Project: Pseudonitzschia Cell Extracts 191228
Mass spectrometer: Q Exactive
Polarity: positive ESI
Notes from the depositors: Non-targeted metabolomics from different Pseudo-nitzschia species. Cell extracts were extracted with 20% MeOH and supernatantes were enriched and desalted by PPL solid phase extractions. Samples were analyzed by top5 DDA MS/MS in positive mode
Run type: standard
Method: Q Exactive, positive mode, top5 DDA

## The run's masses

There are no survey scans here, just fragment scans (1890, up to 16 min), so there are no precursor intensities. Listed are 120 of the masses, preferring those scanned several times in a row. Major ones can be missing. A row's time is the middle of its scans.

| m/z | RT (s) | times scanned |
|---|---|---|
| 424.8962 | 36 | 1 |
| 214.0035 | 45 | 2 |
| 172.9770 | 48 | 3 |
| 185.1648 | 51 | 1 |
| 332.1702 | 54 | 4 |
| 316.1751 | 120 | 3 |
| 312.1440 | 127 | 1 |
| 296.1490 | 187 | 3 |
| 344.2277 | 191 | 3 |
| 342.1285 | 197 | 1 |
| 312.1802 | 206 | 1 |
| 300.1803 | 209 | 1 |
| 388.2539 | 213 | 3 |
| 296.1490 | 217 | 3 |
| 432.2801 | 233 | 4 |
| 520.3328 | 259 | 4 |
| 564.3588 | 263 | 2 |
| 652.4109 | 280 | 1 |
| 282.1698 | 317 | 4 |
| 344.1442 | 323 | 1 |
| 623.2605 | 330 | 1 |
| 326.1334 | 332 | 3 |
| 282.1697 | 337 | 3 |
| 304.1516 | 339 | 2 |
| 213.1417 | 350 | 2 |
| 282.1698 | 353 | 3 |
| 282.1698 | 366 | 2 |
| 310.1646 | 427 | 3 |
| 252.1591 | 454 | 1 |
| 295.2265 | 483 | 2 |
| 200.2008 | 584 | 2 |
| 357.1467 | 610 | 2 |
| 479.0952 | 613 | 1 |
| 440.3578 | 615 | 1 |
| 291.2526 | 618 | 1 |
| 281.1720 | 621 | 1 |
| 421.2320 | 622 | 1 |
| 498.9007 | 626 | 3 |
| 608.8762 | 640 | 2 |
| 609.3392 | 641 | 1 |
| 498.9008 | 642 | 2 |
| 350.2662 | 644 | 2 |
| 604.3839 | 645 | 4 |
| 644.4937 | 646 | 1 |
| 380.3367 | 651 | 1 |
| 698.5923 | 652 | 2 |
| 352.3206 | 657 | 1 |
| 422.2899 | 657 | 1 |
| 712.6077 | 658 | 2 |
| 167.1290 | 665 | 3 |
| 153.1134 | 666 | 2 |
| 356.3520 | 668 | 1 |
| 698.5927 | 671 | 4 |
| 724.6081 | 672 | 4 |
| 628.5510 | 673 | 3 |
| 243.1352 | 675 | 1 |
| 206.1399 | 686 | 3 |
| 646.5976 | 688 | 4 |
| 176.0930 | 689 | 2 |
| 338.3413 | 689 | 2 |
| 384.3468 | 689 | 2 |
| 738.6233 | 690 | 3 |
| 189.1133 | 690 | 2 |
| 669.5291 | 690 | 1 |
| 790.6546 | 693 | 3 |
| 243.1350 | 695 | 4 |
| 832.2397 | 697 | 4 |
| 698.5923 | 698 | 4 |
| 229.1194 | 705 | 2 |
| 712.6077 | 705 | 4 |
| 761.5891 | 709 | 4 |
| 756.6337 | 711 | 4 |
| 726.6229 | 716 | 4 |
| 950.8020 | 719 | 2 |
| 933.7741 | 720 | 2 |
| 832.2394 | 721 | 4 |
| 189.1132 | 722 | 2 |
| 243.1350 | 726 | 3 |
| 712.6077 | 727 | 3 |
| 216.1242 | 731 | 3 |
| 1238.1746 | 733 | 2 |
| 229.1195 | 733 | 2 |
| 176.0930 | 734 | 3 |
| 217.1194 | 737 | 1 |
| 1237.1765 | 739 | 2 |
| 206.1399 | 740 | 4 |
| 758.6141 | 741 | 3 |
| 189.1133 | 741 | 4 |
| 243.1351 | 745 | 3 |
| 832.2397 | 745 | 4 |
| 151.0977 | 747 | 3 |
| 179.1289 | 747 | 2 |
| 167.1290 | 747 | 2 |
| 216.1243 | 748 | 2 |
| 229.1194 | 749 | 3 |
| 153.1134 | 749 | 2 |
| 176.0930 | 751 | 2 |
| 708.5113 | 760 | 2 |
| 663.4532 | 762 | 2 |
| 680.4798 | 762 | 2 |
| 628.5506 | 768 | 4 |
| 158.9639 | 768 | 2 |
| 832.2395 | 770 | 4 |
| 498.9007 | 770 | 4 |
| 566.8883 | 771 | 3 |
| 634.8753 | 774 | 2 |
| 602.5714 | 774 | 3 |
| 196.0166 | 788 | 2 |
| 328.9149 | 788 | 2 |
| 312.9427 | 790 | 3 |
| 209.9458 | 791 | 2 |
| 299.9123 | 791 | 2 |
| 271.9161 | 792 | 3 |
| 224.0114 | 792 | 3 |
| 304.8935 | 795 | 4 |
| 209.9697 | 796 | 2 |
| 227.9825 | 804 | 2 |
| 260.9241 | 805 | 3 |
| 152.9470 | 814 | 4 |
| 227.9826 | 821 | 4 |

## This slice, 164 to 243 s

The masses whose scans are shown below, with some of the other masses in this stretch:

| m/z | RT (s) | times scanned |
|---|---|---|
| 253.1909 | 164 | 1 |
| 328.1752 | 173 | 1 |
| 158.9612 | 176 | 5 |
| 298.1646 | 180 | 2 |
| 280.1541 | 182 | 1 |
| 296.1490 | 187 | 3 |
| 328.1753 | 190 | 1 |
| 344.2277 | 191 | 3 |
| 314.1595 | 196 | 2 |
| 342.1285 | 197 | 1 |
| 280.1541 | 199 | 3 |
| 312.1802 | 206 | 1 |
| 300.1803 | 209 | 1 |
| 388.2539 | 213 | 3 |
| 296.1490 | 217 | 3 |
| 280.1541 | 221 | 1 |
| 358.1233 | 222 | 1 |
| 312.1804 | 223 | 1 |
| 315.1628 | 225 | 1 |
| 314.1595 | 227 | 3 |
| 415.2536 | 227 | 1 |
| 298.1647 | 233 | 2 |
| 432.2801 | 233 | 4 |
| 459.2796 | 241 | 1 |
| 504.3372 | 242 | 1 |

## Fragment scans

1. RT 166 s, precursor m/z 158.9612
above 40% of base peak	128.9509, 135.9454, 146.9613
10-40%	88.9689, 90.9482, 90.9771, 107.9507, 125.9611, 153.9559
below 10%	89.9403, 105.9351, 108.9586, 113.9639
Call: Reads as inorganic or metal-containing ion.

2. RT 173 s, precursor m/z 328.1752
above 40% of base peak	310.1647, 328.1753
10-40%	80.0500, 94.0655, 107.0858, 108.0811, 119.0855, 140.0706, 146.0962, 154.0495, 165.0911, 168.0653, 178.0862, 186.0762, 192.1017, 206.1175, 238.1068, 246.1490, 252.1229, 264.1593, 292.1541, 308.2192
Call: Ion C16H26NO6+, likely [M+H]+ of C16H25NO6; structure open.
Peak assignments: 328.1753 precursor; 310.1647 C16H24NO5+ loss of H2O; 292.1541 C16H22NO4+ loss of 2 H2O; 264.1593 C15H22NO3+ loss of CH2O2 + H2O; 252.1229 C13H18NO4+ loss of C3H8O2; 246.1490 C15H20NO2+; 206.1175 C12H16NO2+; 192.1017 C11H14NO2+; 186.0762 C8H12NO4+; 178.0862 C10H12NO2+; 168.0653 C8H10NO3+; 165.0911 C10H13O2+; 154.0495 C7H8NO3+; 146.0962 C10H12N+; 140.0706 C7H10NO2+; 119.0855 C9H11+; 108.0811 C7H10N+; 107.0858 C8H11+; 94.0655 C6H8N+; 80.0500 C5H6N+

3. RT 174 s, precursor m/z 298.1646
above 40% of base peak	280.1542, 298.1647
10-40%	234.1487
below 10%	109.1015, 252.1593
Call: Ion C15H24NO5+, likely [M+H]+ of C15H23NO5; structure open.
Peak assignments: 298.1647 precursor; 280.1542 C15H22NO4+ loss of H2O; 252.1593 C14H22NO3+ loss of CH2O2; 234.1487 C14H20NO2+ loss of CH2O2 + H2O; 109.1015 C8H13+

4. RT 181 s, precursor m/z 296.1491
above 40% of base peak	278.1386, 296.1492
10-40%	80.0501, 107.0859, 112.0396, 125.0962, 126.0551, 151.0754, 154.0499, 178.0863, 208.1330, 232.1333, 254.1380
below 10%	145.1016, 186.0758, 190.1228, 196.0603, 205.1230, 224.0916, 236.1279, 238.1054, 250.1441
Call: Ion formula C15H22NO5+; adduct and structure open.
Peak assignments: 296.1492 precursor; 278.1386 C15H20NO4+ loss of H2O; 250.1441 C14H20NO3+ loss of CH2O2; 236.1279 C13H18NO3+ loss of C2H4O2; 232.1333 C14H18NO2+ loss of CH2O2 + H2O; 224.0916 C11H14NO4+ loss of C4H8O; 208.1330 C12H18NO2+ loss of C3H4O3; 205.1230 C13H17O2+ loss of C2H5NO3; 196.0603 C9H10NO4+; 190.1228 C12H16NO+; 186.0758 C8H12NO4+; 178.0863 C10H12NO2+; 154.0499 C7H8NO3+; 151.0754 C9H11O2+; 145.1016 C11H13+; 126.0551 C6H8NO2+; 125.0962 C8H13O+; 112.0396 C5H6NO2+; 107.0859 C8H11+; 80.0501 C5H6N+
Structure candidates for C15H21NO5 [M+H]+, most likely first: Streptoglutarimide A, CC1CC(C)(CO)OC1=CC(=O)CC1CC(=O)N=C(O)C1: 0.11; not listed: 0.89

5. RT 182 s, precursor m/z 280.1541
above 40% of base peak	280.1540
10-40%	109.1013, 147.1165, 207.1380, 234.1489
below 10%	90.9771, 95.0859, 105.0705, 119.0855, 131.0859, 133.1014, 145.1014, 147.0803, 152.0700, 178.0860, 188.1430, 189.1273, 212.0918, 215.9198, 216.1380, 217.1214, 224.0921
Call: Ion formula C15H22NO4+; adduct and structure open.
Peak assignments: 280.1540 precursor; 234.1489 C14H20NO2+ loss of CH2O2; 224.0921 C11H14NO4+ loss of C4H8; 216.1380 C14H18NO+ loss of CH2O2 + H2O; 212.0918 C10H14NO4+ loss of C5H8; 207.1380 C13H19O2+ loss of C2H3NO2; 189.1273 C13H17O+ loss of C2H5NO3; 188.1430 C13H18N+ loss of C2H4O4; 178.0860 C10H12NO2+; 152.0700 C8H10NO2+; 147.1165 C11H15+; 147.0803 C10H11O+; 145.1014 C11H13+; 133.1014 C10H13+; 131.0859 C10H11+; 119.0855 C9H11+; 109.1013 C8H13+; 105.0705 C8H9+; 95.0859 C7H11+

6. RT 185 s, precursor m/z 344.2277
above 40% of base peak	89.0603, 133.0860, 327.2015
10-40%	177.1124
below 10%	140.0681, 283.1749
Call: heptaethylene glycol, OCCOCCOCCOCCOCCOCCOCCO; C14H30O8, [M+NH4]+. No standard was run.
Peak assignments: 327.2015 C14H31O8+ loss of NH3; 283.1749 C12H27O7+ from *OCCOCCOCCOCCOCCOCCO; 177.1124 C8H17O4+ from *CCOCCOCCOCCO; 133.0860 C6H13O3+ from *CCOCCOCCO; 89.0603 C4H9O2+ from *CCOCCO
Structure candidates for C14H30O8 [M+NH4]+, most likely first: heptaethylene glycol, OCCOCCOCCOCCOCCOCCOCCO: 0.96; not listed: 0.04

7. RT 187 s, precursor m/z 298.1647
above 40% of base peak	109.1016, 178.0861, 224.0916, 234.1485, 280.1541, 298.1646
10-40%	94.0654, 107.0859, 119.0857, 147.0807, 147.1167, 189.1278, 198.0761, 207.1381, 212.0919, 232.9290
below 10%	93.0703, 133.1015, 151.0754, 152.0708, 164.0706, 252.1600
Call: Ion C15H24NO5+, likely [M+H]+ of C15H23NO5; structure open.
Peak assignments: 298.1646 precursor; 280.1541 C15H22NO4+ loss of H2O; 252.1600 C14H22NO3+ loss of CH2O2; 224.0916 C11H14NO4+ loss of C4H10O; 212.0919 C10H14NO4+ loss of C5H10O; 207.1381 C13H19O2+ loss of C2H5NO3; 198.0761 C9H12NO4+; 189.1278 C13H17O+; 178.0861 C10H12NO2+; 164.0706 C9H10NO2+; 152.0708 C8H10NO2+; 151.0754 C9H11O2+; 147.1167 C11H15+; 147.0807 C10H11O+; 133.1015 C10H13+; 119.0857 C9H11+; 109.1016 C8H13+; 107.0859 C8H11+; 94.0654 C6H8N+; 93.0703 C7H9+

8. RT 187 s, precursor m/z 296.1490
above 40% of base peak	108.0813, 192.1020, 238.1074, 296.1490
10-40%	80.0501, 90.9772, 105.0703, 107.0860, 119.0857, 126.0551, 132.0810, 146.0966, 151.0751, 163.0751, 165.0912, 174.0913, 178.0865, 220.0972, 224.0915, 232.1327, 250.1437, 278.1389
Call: Ion C15H22NO5+, likely [M+H]+ of C15H21NO5; structure open.
Peak assignments: 296.1490 precursor; 278.1389 C15H20NO4+ loss of H2O; 250.1437 C14H20NO3+ loss of CH2O2; 238.1074 C12H16NO4+ loss of C3H6O; 224.0915 C11H14NO4+ loss of C4H8O; 220.0972 C12H14NO3+ loss of C3H8O2; 192.1020 C11H14NO2+; 178.0865 C10H12NO2+; 174.0913 C11H12NO+; 165.0912 C10H13O2+; 163.0751 C10H11O2+; 151.0751 C9H11O2+; 146.0966 C10H12N+; 132.0810 C9H10N+; 126.0551 C6H8NO2+; 119.0857 C9H11+; 108.0813 C7H10N+; 107.0860 C8H11+; 105.0703 C8H9+; 80.0501 C5H6N+

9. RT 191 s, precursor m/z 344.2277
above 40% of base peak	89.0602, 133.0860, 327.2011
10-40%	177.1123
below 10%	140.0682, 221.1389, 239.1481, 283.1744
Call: heptaethylene glycol, OCCOCCOCCOCCOCCOCCOCCO; C14H30O8, [M+NH4]+. No standard was run.
Peak assignments: 177.1123 C8H17O4+ from *CCOCCOCCOCCO; 133.0860 C6H13O3+ from *CCOCCOCCO; 89.0602 C4H9O2+ from *CCOCCO
Structure candidates for C14H30O8 [M+NH4]+, most likely first: heptaethylene glycol, OCCOCCOCCOCCOCCOCCOCCO: 0.95; not listed: 0.05

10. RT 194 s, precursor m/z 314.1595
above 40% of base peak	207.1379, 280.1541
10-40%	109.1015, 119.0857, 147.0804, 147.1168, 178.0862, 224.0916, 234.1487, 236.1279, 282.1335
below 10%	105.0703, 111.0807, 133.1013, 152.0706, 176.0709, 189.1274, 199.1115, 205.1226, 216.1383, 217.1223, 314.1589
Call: Ion C15H24NO6+, likely [M+H]+ of C15H23NO6; structure open.
Peak assignments: 314.1589 precursor; 282.1335 C14H20NO5+ loss of CH4O; 236.1279 C13H18NO3+ loss of C2H6O3; 234.1487 C14H20NO2+ loss of CH4O4; 224.0916 C11H14NO4+ loss of C4H10O2; 217.1223 C14H17O2+; 216.1383 C14H18NO+; 207.1379 C13H19O2+; 205.1226 C13H17O2+; 199.1115 C14H15O+; 189.1274 C13H17O+; 178.0862 C10H12NO2+; 152.0706 C8H10NO2+; 147.1168 C11H15+; 147.0804 C10H11O+; 133.1013 C10H13+; 119.0857 C9H11+; 111.0807 C7H11O+; 109.1015 C8H13+; 105.0703 C8H9+
Structure candidates for C15H23NO6 [M+H]+, most likely first: CC(=CC=CC(C)(C)OO)C1CNC(C(=O)O)C1CC(=O)O (in silico): 0.13; not listed: 0.87

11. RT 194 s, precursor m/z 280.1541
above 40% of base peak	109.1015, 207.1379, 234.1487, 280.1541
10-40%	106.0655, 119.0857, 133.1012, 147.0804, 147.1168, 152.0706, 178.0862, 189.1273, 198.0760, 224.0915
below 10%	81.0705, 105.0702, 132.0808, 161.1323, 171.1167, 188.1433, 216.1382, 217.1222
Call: Ion formula C15H22NO4+; adduct and structure open.
Peak assignments: 280.1541 precursor; 234.1487 C14H20NO2+ loss of CH2O2; 224.0915 C11H14NO4+ loss of C4H8; 217.1222 C14H17O2+ loss of CH5NO2; 216.1382 C14H18NO+ loss of CH2O2 + H2O; 207.1379 C13H19O2+ loss of C2H3NO2; 198.0760 C9H12NO4+ loss of C6H10; 189.1273 C13H17O+ loss of C2H5NO3; 188.1433 C13H18N+ loss of C2H4O4; 178.0862 C10H12NO2+; 171.1167 C13H15+; 161.1323 C12H17+; 152.0706 C8H10NO2+; 147.1168 C11H15+; 147.0804 C10H11O+; 133.1012 C10H13+; 132.0808 C9H10N+; 119.0857 C9H11+; 109.1015 C8H13+; 106.0655 C7H8N+; 105.0702 C8H9+; 81.0705 C6H9+

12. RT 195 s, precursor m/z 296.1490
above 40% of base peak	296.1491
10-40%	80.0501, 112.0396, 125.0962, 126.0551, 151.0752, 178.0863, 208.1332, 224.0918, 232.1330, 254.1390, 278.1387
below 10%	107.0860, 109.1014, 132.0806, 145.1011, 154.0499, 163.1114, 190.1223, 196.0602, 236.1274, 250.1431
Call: Ion formula C15H22NO5+; adduct and structure open.
Peak assignments: 296.1491 precursor; 278.1387 C15H20NO4+ loss of H2O; 254.1390 C13H20NO4+ loss of C2H2O; 232.1330 C14H18NO2+ loss of CH2O2 + H2O; 224.0918 C11H14NO4+ loss of C4H8O; 208.1332 C12H18NO2+ loss of C3H4O3; 196.0602 C9H10NO4+; 190.1223 C12H16NO+; 178.0863 C10H12NO2+; 163.1114 C11H15O+; 154.0499 C7H8NO3+; 151.0752 C9H11O2+; 145.1011 C11H13+; 132.0806 C9H10N+; 126.0551 C6H8NO2+; 125.0962 C8H13O+; 112.0396 C5H6NO2+; 109.1014 C8H13+; 107.0860 C8H11+; 80.0501 C5H6N+
Structure candidates for C15H21NO5 [M+H]+, most likely first: Streptoglutarimide A, CC1CC(C)(CO)OC1=CC(=O)CC1CC(=O)N=C(O)C1: 0.11; not listed: 0.89

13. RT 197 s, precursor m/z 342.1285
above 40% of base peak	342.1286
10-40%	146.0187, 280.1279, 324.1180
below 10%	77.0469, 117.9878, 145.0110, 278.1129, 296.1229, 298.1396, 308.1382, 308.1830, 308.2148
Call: Precursor loses H2O to 324.1180, CO2 to 298.1396, CH2O2 to 296.1229. Formula: undetermined. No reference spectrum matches.

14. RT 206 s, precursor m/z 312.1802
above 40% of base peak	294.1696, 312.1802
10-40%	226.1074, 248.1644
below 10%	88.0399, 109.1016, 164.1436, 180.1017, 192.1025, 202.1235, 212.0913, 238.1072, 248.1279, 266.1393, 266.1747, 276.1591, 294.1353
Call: Ion C16H26NO5+, likely [M+H]+ of C16H25NO5; structure open.

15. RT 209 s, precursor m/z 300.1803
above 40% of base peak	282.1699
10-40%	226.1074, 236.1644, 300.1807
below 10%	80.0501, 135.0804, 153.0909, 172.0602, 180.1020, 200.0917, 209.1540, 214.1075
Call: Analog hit: Dainic Acid A | CC(C)=CCC=C(C)C1CNC(C(=O)O)C1CC(=O)O | [M+H]+ | delta +18.0106 | +H2O. That gives C15H26NO5+. The scaffold is a hypothesis.
Peak assignments: 300.1807 precursor; 282.1699 C15H24NO4+ loss of H2O; 236.1644 C14H22NO2+ loss of CH2O2 + H2O; 226.1074 C11H16NO4+ loss of C4H10O; 214.1075 C10H16NO4+ loss of C5H10O; 209.1540 C13H21O2+ loss of C2H5NO3; 200.0917 C9H14NO4+; 180.1020 C10H14NO2+; 172.0602 C7H10NO4+; 153.0909 C9H13O2+; 135.0804 C9H11O+; 80.0501 C5H6N+

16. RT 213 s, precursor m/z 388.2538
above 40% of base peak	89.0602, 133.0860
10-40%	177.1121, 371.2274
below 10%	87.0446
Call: Octaethylene glycol, OCCOCCOCCOCCOCCOCCOCCOCCO; C16H34O9, [M+NH4]+. No standard was run.
Peak assignments: 371.2274 C16H35O9+ loss of NH3; 177.1121 C8H17O4+ from *CCOCCOCCOCCO; 133.0860 C6H13O3+ from *CCOCCOCCO; 89.0602 C4H9O2+ from *CCOCCO; 87.0446 C4H7O2+
Structure candidates for C16H34O9 [M+NH4]+, most likely first: Octaethylene glycol, OCCOCCOCCOCCOCCOCCOCCOCCO: 0.92; not listed: 0.08

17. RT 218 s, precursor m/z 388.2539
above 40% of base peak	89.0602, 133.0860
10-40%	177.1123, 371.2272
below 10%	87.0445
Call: Octaethylene glycol, OCCOCCOCCOCCOCCOCCOCCOCCO; C16H34O9, [M+NH4]+. No standard was run.
Peak assignments: 177.1123 C8H17O4+ from *CCOCCOCCOCCO; 133.0860 C6H13O3+ from *CCOCCOCCO; 89.0602 C4H9O2+ from *CCOCCO; 87.0445 C4H7O2+
Structure candidates for C16H34O9 [M+NH4]+, most likely first: Octaethylene glycol, OCCOCCOCCOCCOCCOCCOCCOCCO: 0.91; not listed: 0.09

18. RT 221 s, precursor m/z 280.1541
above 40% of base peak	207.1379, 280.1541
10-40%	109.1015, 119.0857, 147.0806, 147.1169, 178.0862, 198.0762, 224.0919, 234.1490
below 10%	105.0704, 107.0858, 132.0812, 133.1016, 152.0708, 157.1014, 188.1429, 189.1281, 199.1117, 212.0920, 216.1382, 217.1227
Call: Ion formula C15H22NO4+; adduct and structure open.
Peak assignments: 280.1541 precursor; 234.1490 C14H20NO2+ loss of CH2O2; 224.0919 C11H14NO4+ loss of C4H8; 217.1227 C14H17O2+ loss of CH5NO2; 216.1382 C14H18NO+ loss of CH2O2 + H2O; 212.0920 C10H14NO4+ loss of C5H8; 207.1379 C13H19O2+ loss of C2H3NO2; 199.1117 C14H15O+; 198.0762 C9H12NO4+ loss of C6H10; 189.1281 C13H17O+ loss of C2H5NO3; 178.0862 C10H12NO2+; 157.1014 C12H13+; 152.0708 C8H10NO2+; 147.1169 C11H15+; 147.0806 C10H11O+; 133.1016 C10H13+; 132.0812 C9H10N+; 119.0857 C9H11+; 109.1015 C8H13+; 107.0858 C8H11+; 105.0704 C8H9+

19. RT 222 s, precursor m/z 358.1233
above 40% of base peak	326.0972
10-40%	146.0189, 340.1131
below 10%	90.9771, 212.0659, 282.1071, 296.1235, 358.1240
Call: Precursor loses H2O to 340.1131, CH4O to 326.0972. Formula: undetermined. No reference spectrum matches.

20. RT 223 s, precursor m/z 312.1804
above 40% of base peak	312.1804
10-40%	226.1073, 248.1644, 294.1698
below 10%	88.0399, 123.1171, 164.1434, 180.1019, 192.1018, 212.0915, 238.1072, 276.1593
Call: Ion C16H26NO5+, likely [M+H]+ of C16H25NO5; structure open.
Peak assignments: 312.1804 precursor; 294.1698 C16H24NO4+ loss of H2O; 276.1593 C16H22NO3+ loss of 2 H2O; 248.1644 C15H22NO2+ loss of CH2O2 + H2O; 238.1072 C12H16NO4+ loss of C4H10O; 226.1073 C11H16NO4+ loss of C5H10O; 212.0915 C10H14NO4+; 192.1018 C11H14NO2+; 180.1019 C10H14NO2+; 164.1434 C11H18N+; 123.1171 C9H15+; 88.0399 C3H6NO2+

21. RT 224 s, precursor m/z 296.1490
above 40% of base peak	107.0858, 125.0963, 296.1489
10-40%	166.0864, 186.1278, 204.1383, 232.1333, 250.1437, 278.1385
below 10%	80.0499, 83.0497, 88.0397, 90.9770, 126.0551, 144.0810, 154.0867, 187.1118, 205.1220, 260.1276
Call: Ion formula C15H22NO5+; adduct and structure open.
Peak assignments: 296.1489 precursor; 278.1385 C15H20NO4+ loss of H2O; 250.1437 C14H20NO3+ loss of CH2O2; 232.1333 C14H18NO2+ loss of CH2O2 + H2O; 205.1220 C13H17O2+ loss of C2H5NO3; 204.1383 C13H18NO+ loss of C2H4O4; 187.1118 C13H15O+; 186.1278 C13H16N+; 166.0864 C9H12NO2+; 154.0867 C8H12NO2+; 144.0810 C10H10N+; 126.0551 C6H8NO2+; 125.0963 C8H13O+; 107.0858 C8H11+; 88.0397 C3H6NO2+; 83.0497 C5H7O+; 80.0499 C5H6N+

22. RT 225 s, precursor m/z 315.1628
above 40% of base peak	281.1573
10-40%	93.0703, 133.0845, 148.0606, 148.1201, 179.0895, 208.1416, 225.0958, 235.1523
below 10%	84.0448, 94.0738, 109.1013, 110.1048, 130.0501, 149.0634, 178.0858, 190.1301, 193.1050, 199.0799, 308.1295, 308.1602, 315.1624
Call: Ion formula C15H24NO6+; adduct and structure open. What was isolated is the M+1 isotope of that ion.

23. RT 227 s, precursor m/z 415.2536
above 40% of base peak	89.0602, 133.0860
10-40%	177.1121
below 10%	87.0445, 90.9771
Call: [M+H]+ of C18H38O10. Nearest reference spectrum Nonaethylene glycol, OCCOCCOCCOCCOCCOCCOCCOCCOCCO; the fit is partial, so an isomer is as likely.
Peak assignments: 177.1121 C8H17O4+; 133.0860 C6H13O3+; 89.0602 C4H9O2+; 87.0445 C4H7O2+

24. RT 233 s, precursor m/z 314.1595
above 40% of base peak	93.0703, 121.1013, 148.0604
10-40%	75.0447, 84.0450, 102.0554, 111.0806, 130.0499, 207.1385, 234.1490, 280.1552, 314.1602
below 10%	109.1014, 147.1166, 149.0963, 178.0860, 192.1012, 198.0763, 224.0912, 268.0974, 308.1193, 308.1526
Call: C15H23NO6, [M+H]+: N(CC=C(C)CCC=C(C)C(=O)O)C(CCC(=O)O)C(=O)O or an isomer (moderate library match).
Peak assignments: 314.1602 precursor; 149.0963 C10H13O+; 148.0604 C5H10NO4+; 130.0499 C5H8NO3+; 121.1013 C9H13+; 111.0806 C7H11O+; 102.0554 C4H8NO2+; 93.0703 C7H9+; 84.0450 C4H6NO+; 75.0447 C3H7O2+

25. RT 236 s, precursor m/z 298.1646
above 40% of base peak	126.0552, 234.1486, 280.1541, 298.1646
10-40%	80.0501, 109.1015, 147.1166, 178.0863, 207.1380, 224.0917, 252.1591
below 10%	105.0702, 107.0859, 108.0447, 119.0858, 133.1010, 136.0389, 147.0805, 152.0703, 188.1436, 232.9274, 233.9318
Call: Ion C15H24NO5+, likely [M+H]+ of C15H23NO5; structure open.
Peak assignments: 298.1646 precursor; 280.1541 C15H22NO4+ loss of H2O; 252.1591 C14H22NO3+ loss of CH2O2; 234.1486 C14H20NO2+ loss of CH2O2 + H2O; 224.0917 C11H14NO4+ loss of C4H10O; 207.1380 C13H19O2+ loss of C2H5NO3; 188.1436 C13H18N+; 178.0863 C10H12NO2+; 152.0703 C8H10NO2+; 147.1166 C11H15+; 147.0805 C10H11O+; 136.0389 C7H6NO2+; 133.1010 C10H13+; 126.0552 C6H8NO2+; 119.0858 C9H11+; 109.1015 C8H13+; 108.0447 C6H6NO+; 107.0859 C8H11+; 105.0702 C8H9+; 80.0501 C5H6N+

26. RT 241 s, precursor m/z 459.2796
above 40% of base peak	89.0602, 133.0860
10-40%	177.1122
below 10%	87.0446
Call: Ion formula C20H43O11+; adduct and structure open.
Peak assignments: 177.1122 C8H17O4+; 133.0860 C6H13O3+; 89.0602 C4H9O2+; 87.0446 C4H7O2+

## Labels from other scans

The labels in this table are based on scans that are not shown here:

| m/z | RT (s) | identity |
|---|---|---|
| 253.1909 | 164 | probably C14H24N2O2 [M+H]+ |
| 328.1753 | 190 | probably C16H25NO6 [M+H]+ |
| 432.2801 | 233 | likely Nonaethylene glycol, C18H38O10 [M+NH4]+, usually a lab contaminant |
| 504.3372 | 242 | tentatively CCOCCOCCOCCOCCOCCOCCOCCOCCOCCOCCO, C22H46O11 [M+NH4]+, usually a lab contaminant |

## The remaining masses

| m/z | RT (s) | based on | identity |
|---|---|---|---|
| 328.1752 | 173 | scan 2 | probably C16H25NO6 [M+H]+ |
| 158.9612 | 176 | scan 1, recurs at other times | probably an inorganic or metal-containing ion (perhaps background, or a peak's tail) |
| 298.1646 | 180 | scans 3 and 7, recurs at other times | probably C15H23NO5 [M+H]+ (perhaps background, or a peak's tail) |
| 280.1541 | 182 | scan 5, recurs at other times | C15H22NO4+ (perhaps background, or a peak's tail) |
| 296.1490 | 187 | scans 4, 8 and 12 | probably C15H21NO5 [M+H]+ |
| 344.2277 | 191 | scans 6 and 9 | heptaethylene glycol, C14H30O8 [M+NH4]+, usually a lab contaminant |
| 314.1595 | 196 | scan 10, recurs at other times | probably C15H23NO6 [M+H]+ (perhaps background, or a peak's tail) |
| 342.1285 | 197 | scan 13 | unknown |
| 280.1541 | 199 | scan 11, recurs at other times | C15H22NO4+ (perhaps background, or a peak's tail) |
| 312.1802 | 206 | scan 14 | probably C16H25NO5 [M+H]+ |
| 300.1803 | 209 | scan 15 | C15H26NO5+ |
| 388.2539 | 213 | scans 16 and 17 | Octaethylene glycol, C16H34O9 [M+NH4]+, usually a lab contaminant |
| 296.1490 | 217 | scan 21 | C15H22NO5+ |
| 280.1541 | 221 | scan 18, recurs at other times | C15H22NO4+ (perhaps background, or a peak's tail) |
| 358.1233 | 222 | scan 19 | unknown |
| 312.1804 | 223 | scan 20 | probably C16H25NO5 [M+H]+ |
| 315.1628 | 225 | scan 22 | perhaps an isotope peak of C15H24NO6+ |
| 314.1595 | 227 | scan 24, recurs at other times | tentatively CC(=CCNC(CCC(=O)O)C(=O)O)CCC=C(C)C(=O)O or an isomer, C15H23NO6 [M+H]+ (perhaps background, or a peak's tail) |
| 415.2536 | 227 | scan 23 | tentatively Nonaethylene glycol or an isomer, C18H38O10 [M+H]+, usually a lab contaminant |
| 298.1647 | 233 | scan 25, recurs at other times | probably C15H23NO5 [M+H]+ (perhaps background, or a peak's tail) |
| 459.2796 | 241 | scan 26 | C20H43O11+ |